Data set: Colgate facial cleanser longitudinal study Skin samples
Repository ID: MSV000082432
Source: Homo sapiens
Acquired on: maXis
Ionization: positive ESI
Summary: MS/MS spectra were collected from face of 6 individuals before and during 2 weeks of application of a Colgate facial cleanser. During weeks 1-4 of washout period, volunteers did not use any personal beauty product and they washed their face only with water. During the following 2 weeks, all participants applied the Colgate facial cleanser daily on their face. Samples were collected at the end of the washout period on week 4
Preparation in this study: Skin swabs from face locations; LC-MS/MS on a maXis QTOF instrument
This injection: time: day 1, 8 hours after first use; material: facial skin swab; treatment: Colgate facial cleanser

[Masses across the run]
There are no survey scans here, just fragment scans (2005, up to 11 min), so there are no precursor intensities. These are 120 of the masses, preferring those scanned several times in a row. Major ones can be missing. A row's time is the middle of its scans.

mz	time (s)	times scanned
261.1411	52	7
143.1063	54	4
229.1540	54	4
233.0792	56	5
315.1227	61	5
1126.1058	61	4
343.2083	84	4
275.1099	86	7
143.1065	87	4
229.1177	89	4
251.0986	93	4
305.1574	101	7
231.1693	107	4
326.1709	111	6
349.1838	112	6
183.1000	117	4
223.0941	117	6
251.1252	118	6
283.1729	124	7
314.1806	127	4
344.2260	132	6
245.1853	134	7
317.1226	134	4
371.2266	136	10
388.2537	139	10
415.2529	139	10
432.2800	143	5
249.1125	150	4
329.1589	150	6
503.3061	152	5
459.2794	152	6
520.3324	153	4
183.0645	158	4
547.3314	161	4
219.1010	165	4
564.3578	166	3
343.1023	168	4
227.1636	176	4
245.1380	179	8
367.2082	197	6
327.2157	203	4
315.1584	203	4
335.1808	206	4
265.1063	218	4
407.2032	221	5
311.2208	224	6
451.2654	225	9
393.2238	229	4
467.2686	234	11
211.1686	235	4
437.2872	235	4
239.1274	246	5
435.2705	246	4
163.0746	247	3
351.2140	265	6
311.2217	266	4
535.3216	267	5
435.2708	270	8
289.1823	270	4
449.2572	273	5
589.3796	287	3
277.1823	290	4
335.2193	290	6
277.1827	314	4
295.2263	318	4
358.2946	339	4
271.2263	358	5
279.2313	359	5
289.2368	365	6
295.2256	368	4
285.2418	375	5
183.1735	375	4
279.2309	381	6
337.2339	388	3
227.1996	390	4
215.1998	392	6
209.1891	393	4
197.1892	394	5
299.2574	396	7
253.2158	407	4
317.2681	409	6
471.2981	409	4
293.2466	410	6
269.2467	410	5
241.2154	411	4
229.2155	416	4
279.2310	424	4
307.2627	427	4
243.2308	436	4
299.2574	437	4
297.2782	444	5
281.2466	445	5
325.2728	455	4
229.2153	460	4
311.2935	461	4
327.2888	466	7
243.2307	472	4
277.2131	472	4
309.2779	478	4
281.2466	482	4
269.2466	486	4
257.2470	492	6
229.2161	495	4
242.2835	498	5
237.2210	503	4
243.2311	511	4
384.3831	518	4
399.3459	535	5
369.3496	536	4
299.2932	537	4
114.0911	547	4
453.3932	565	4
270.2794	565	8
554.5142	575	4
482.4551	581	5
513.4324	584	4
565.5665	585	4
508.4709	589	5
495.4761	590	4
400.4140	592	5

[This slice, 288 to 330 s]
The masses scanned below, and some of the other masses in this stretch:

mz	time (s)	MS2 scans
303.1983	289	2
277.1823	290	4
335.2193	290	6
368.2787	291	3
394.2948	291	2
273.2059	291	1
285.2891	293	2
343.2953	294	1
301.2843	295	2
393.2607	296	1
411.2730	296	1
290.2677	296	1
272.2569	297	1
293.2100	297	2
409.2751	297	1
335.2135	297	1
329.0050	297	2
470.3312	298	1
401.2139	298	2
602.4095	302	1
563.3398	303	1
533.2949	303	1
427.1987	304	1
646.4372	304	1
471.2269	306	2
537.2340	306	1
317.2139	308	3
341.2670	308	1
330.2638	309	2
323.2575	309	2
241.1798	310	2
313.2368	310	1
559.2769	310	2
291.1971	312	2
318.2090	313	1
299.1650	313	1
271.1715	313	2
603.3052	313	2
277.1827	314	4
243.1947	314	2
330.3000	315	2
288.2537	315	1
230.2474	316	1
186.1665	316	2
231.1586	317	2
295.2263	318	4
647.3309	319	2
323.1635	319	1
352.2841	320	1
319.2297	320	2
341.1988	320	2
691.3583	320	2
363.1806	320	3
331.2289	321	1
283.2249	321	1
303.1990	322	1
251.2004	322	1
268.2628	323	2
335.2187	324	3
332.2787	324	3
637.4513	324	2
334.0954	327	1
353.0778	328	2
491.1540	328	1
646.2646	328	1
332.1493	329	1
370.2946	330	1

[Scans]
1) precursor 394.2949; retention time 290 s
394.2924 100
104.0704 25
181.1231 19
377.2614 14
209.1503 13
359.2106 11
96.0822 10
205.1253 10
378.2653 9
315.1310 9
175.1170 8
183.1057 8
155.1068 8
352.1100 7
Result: Best ion formula, uncertain: C23H40NO4+. A better scan would help confirm this.

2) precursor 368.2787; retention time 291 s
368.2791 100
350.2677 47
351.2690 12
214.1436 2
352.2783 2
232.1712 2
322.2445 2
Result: Best ion formula, uncertain: C21H38NO4+. Confidence 0.89.
Assigned peaks:
m/z 214.1436 C11H20NO3+
m/z 350.2677 C21H36NO3+ (loss of H2O)
m/z 368.2791 C21H38NO4+ (precursor)

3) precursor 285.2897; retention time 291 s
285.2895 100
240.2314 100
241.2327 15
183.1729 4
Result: [M+H]+ of C17H36N2O; probably N-[3-(Dimethylamino)propyl]dodecanamide, CCCCCCCCCCCC(=O)NCCCN(C)C or a near isomer. Confidence 0.90. Class: Fatty Acyls.
Assigned peaks:
m/z 183.1729 C12H23O+
m/z 240.2314 C15H30NO+ (loss of C2H7N)
m/z 285.2895 C17H37N2O+ (precursor)

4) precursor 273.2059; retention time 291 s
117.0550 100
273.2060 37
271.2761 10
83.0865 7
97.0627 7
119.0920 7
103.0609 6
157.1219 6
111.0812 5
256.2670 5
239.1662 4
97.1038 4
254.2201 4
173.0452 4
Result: Best ion formula, uncertain: C15H29O4+. Confidence 0.51.
Assigned peaks:
m/z 83.0865 C6H11+
m/z 111.0812 C7H11O+
m/z 117.0550 C5H9O3+
m/z 157.1219 C9H17O2+
m/z 273.2060 C15H29O4+ (precursor)

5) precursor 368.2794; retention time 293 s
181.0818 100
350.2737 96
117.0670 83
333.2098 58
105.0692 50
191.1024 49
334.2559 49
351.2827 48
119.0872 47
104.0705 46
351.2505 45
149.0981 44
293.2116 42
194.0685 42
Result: Precursor loses NH3 to 351.2505. Small ions: 105.0692 C8H9+, 104.0705 C4H10NO2+.

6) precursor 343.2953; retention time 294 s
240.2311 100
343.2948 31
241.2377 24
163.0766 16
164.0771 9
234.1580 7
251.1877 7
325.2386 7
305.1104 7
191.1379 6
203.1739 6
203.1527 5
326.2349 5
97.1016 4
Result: Ion formula C19H39N2O3+; adduct and structure open. Confidence 0.92. Class: Carboxylic acids and derivatives.
Assigned peaks:
m/z 97.1016 C7H13+
m/z 191.1379 C8H19N2O3+
m/z 203.1739 C10H23N2O2+
m/z 240.2311 C15H30NO+
m/z 343.2948 C19H39N2O3+ (precursor)

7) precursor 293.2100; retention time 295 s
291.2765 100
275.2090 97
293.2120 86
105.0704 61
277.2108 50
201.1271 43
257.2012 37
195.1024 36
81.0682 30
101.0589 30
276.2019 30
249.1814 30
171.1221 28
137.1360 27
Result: Ion formula C18H29O3+; adduct and structure open. A better scan would help confirm this. Much of the strong signal is not assigned to this ion.

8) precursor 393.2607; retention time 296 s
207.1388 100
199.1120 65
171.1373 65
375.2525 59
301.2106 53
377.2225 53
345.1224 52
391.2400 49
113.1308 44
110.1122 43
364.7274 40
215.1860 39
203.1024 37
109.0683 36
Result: Best ion formula, uncertain: C21H38NaO5+. This spectrum alone may not be enough to confirm it.

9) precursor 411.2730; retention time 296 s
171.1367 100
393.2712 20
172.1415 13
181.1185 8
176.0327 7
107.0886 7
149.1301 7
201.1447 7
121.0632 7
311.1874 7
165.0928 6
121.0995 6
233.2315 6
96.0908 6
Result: Best ion formula, uncertain: C23H39O6+. Confidence 0.63.
Assigned peaks:
m/z 121.0632 C8H9O+
m/z 121.0995 C9H13+
m/z 171.1367 C10H19O2+

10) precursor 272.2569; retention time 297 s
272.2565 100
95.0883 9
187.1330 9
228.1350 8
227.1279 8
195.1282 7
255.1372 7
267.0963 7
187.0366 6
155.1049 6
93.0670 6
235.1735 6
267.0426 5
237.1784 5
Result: Best ion formula, uncertain: C16H34NO2+. A better scan would help confirm this.

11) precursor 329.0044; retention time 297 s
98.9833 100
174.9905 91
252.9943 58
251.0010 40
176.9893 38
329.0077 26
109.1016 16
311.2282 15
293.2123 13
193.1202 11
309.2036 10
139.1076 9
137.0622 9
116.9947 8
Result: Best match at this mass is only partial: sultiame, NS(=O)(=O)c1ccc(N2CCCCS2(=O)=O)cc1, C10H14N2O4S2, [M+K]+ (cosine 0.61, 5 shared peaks). Small ions: 109.1016 C8H13+.

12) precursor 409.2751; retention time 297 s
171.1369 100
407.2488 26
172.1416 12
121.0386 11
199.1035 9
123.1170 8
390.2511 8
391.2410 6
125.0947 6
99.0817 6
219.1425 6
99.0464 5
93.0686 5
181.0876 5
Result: Ion C20H41O8+, likely [M+H]+ of C20H40O8; structure open. A better scan would help confirm this. Confidence 0.81.
Assigned peaks:
m/z 93.0686 C7H9+
m/z 123.1170 C9H15+
m/z 125.0947 C8H13O+
m/z 171.1369 C10H19O2+
Chance of each structure for C20H40O8 [M+H]+:
CCCCCCCC(=O)OCCOCCOCCOCCOCCOCCO: 0.33
something else: 0.67

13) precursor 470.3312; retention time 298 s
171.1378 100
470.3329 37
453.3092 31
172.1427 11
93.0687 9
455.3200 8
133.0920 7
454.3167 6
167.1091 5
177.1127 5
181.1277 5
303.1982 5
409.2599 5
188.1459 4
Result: Ion C22H48NO9+, likely [M+NH4]+ of C22H44O9; structure open. A better scan would help confirm this. Confidence 0.92.
Assigned peaks:
m/z 93.0687 C7H9+
m/z 171.1378 C10H19O2+
m/z 177.1127 C8H17O4+
m/z 470.3329 C22H48NO9+ (precursor)
Chance of each structure for C22H44O9 [M+NH4]+:
CCCCCCCC(=O)OCCOCCOCCOCCOCCOCCOCCO: 0.44
CCCCC(CC)C(=O)OCCOCCOCCOCCOCCOCCOCCO: 0.22
something else: 0.34

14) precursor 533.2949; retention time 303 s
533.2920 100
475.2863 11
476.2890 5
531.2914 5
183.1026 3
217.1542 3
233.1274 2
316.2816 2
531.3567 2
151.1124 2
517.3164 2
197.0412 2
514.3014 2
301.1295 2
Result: Small ions: 151.1124 C10H15O+.

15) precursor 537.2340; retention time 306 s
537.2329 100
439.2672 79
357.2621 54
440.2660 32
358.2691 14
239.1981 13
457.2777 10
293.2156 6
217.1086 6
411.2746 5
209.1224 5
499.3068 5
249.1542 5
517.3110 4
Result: Best ion formula, uncertain: C22H42NaO11S+. Confidence 0.61.
Assigned peaks:
m/z 293.2156 C15H33O3S+
m/z 439.2672 C22H40NaO7+ (loss of H2O4S)
m/z 457.2777 C22H42NaO8+ (loss of SO3)
m/z 537.2329 C22H42NaO11S+ (precursor)
Chance of each structure for C22H42O11S [M+Na]+:
CCCCCCCCCCOCCOCCOCCOCCOC(=O)C(CC(=O)O)S(=O)(=O)O (in silico): 0.06
O=C(CC(C(=O)O)S(=O)(=O)O)OCCCCCCCCCCCCOCCOCCOCCO: 0.04
something else: 0.90

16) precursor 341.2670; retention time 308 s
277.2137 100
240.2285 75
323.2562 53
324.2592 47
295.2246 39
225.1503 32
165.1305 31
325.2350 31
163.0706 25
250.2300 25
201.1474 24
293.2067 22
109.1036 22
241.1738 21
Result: Best ion formula, uncertain: C20H37O4+.

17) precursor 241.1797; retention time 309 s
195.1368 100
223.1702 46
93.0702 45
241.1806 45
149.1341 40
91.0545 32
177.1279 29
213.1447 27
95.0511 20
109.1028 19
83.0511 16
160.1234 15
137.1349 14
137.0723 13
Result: Ion formula C14H25O3+; adduct and structure open. Confidence 0.98.
Assigned peaks:
m/z 91.0545 C7H7+
m/z 93.0702 C7H9+
m/z 177.1279 C12H17O+
m/z 195.1368 C12H19O2+ (loss of C2H6O)
m/z 223.1702 C14H23O2+ (loss of H2O)
m/z 241.1806 C14H25O3+ (precursor)

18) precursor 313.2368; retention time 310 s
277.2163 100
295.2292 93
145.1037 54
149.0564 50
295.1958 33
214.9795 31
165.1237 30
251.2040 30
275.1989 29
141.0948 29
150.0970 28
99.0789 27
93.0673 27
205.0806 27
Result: Ion formula C18H33O4+; adduct and structure open. Much of the strong signal is not assigned to this ion.

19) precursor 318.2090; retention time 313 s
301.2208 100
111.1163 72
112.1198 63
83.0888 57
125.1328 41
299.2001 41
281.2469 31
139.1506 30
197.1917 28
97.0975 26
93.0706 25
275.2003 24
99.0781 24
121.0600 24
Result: Best ion formula, uncertain: C16H32NO3S+. Much of the strong signal is not assigned to this ion.

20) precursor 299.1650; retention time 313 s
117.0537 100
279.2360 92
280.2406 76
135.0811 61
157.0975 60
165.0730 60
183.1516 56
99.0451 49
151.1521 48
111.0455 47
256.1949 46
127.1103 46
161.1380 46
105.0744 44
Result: Small ions: 161.1380 C6H17N4O+, 135.0811 C9H11O+, 117.0537 C5H9O3+.

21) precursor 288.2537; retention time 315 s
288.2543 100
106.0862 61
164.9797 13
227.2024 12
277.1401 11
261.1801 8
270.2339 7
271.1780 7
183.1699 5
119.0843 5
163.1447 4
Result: Tentatively Lauryl diethanolamide, CCCCCCCCCCCC(=O)N(CCO)CCO or a related isomer (C16H33NO3, [M+H]+). Confidence 0.61.
Assigned peaks:
m/z 106.0862 C4H12NO2+
m/z 119.0843 C9H11+
m/z 288.2543 C16H34NO3+ (precursor)

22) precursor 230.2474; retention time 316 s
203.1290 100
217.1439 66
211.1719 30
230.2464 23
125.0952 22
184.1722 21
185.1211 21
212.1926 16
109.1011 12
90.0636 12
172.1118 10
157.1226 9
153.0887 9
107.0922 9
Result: Best ion formula, uncertain: C14H32NO+. Much of the strong signal is not assigned to this ion.

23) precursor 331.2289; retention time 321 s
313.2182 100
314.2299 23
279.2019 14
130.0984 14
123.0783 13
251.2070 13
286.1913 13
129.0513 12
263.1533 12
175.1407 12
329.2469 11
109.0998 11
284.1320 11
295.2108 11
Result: Precursor loses H2O to 313.2182.

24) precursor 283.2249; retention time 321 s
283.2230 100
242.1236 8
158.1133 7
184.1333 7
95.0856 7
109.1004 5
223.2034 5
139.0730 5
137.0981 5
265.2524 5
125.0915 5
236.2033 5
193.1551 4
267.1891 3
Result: Precursor loses C2H4O2 to 223.2034. Small ions: 95.0856 C7H11+.

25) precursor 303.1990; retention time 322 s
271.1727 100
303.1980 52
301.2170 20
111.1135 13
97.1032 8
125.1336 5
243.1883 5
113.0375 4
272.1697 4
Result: Tentative formulas, best first: C16H31O3S+, score 0.13. Precursor loses CH4O to 271.1727.

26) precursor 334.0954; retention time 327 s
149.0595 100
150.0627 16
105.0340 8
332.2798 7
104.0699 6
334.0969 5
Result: Small ions: 104.0699 C4H10NO2+.

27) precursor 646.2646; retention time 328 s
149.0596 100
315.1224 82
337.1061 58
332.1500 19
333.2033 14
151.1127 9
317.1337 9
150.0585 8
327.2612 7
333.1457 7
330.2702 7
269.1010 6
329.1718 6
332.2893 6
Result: [2M+NH4]+ of C18H18O5; best candidate, uncertain: Diethylene glycol dibenzoate, O=C(OCCOCCOC(=O)c1ccccc1)c1ccccc1. This ion alone may not settle the call. Confidence 0.64.
Assigned peaks:
m/z 149.0596 C9H9O2+
m/z 269.1010 C13H17O6+
m/z 315.1224 C18H19O5+
m/z 317.1337 C25H17+
m/z 329.1718 C20H25O4+
m/z 332.1500 C18H22NO5+
m/z 333.1457 C22H21O3+
m/z 333.2033 C20H29O4+
m/z 337.1061 C20H17O5+

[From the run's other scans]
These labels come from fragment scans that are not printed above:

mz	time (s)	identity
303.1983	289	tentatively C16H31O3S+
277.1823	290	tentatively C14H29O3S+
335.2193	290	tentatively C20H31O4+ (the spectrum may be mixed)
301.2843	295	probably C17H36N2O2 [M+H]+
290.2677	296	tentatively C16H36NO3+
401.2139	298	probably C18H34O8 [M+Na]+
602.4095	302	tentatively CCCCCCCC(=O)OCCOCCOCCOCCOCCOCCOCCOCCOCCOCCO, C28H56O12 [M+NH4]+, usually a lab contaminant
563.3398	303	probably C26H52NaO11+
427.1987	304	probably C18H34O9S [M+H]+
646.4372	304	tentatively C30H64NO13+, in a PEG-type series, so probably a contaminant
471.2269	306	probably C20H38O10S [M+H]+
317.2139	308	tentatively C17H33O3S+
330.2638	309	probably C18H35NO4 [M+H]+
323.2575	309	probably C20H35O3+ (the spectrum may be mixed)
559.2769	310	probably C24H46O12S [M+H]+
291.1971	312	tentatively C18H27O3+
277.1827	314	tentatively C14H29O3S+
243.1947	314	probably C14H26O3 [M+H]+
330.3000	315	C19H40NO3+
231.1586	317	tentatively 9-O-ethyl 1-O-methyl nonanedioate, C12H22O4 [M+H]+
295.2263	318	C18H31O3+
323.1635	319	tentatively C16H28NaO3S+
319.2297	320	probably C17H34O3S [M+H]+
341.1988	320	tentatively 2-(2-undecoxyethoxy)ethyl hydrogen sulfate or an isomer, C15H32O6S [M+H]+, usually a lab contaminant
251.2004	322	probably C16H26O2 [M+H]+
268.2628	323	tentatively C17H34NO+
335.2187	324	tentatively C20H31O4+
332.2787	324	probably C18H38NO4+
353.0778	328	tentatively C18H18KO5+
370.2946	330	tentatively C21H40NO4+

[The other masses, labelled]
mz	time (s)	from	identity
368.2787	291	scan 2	tentatively C21H38NO4+
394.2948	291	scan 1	tentatively C23H40NO4+
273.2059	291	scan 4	tentatively C15H29O4+
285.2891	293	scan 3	likely N-[3-(Dimethylamino)propyl]dodecanamide or an isomer, C17H36N2O [M+H]+, usually a lab contaminant
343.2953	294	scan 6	C19H39N2O3+
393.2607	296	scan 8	tentatively C21H38NaO5+
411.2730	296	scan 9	tentatively C23H39O6+
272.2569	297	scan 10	tentatively C16H34NO2+
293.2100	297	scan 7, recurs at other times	probably C18H29O3+ (the spectrum may be mixed) (perhaps background, or a peak's tail)
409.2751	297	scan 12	probably C20H40O8 [M+H]+
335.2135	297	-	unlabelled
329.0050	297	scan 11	unlabelled
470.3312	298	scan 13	probably C22H44O9 [M+NH4]+, in a PEG-type series, so probably a contaminant
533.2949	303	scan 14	unlabelled
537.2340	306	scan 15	tentatively C22H42NaO11S+
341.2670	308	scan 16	tentatively C20H37O4+
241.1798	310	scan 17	C14H25O3+
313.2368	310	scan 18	probably C18H33O4+ (the spectrum may be mixed)
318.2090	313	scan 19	tentatively C16H32NO3S+ (the spectrum may be mixed)
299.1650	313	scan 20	unlabelled
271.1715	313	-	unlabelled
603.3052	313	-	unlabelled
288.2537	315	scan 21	tentatively Lauryl diethanolamide or an isomer, C16H33NO3 [M+H]+, usually a lab contaminant
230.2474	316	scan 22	tentatively C14H32NO+ (the spectrum may be mixed)
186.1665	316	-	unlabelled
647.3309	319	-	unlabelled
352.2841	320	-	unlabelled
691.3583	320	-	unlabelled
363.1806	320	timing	probably [M+Na]+ of the molecule that gives 341.1988 (tentatively 2-(2-undecoxyethoxy)ethyl hydrogen sulfate or an isomer), usually a lab contaminant
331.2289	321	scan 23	unlabelled
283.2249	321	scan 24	unlabelled
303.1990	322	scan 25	unlabelled
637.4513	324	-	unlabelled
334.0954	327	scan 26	unlabelled
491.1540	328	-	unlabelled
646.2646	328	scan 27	tentatively Diethylene glycol dibenzoate, C18H18O5 [2M+NH4]+, usually a lab contaminant
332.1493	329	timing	probably [M+NH4]+ of the molecule that gives 646.2646 (tentatively Diethylene glycol dibenzoate), usually a lab contaminant

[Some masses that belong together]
- At 320 s, 2 masses probably come from one molecule, tentatively 2-(2-undecoxyethoxy)ethyl hydrogen sulfate or an isomer (C15H32O6S), usually a lab contaminant: 341.1988 [M+H]+ and 363.1806 [M+Na]+.
- At 328 s, 2 masses probably come from one molecule, tentatively Diethylene glycol dibenzoate (C18H18O5), usually a lab contaminant: 646.2646 [2M+NH4]+ and 332.1493 [M+NH4]+.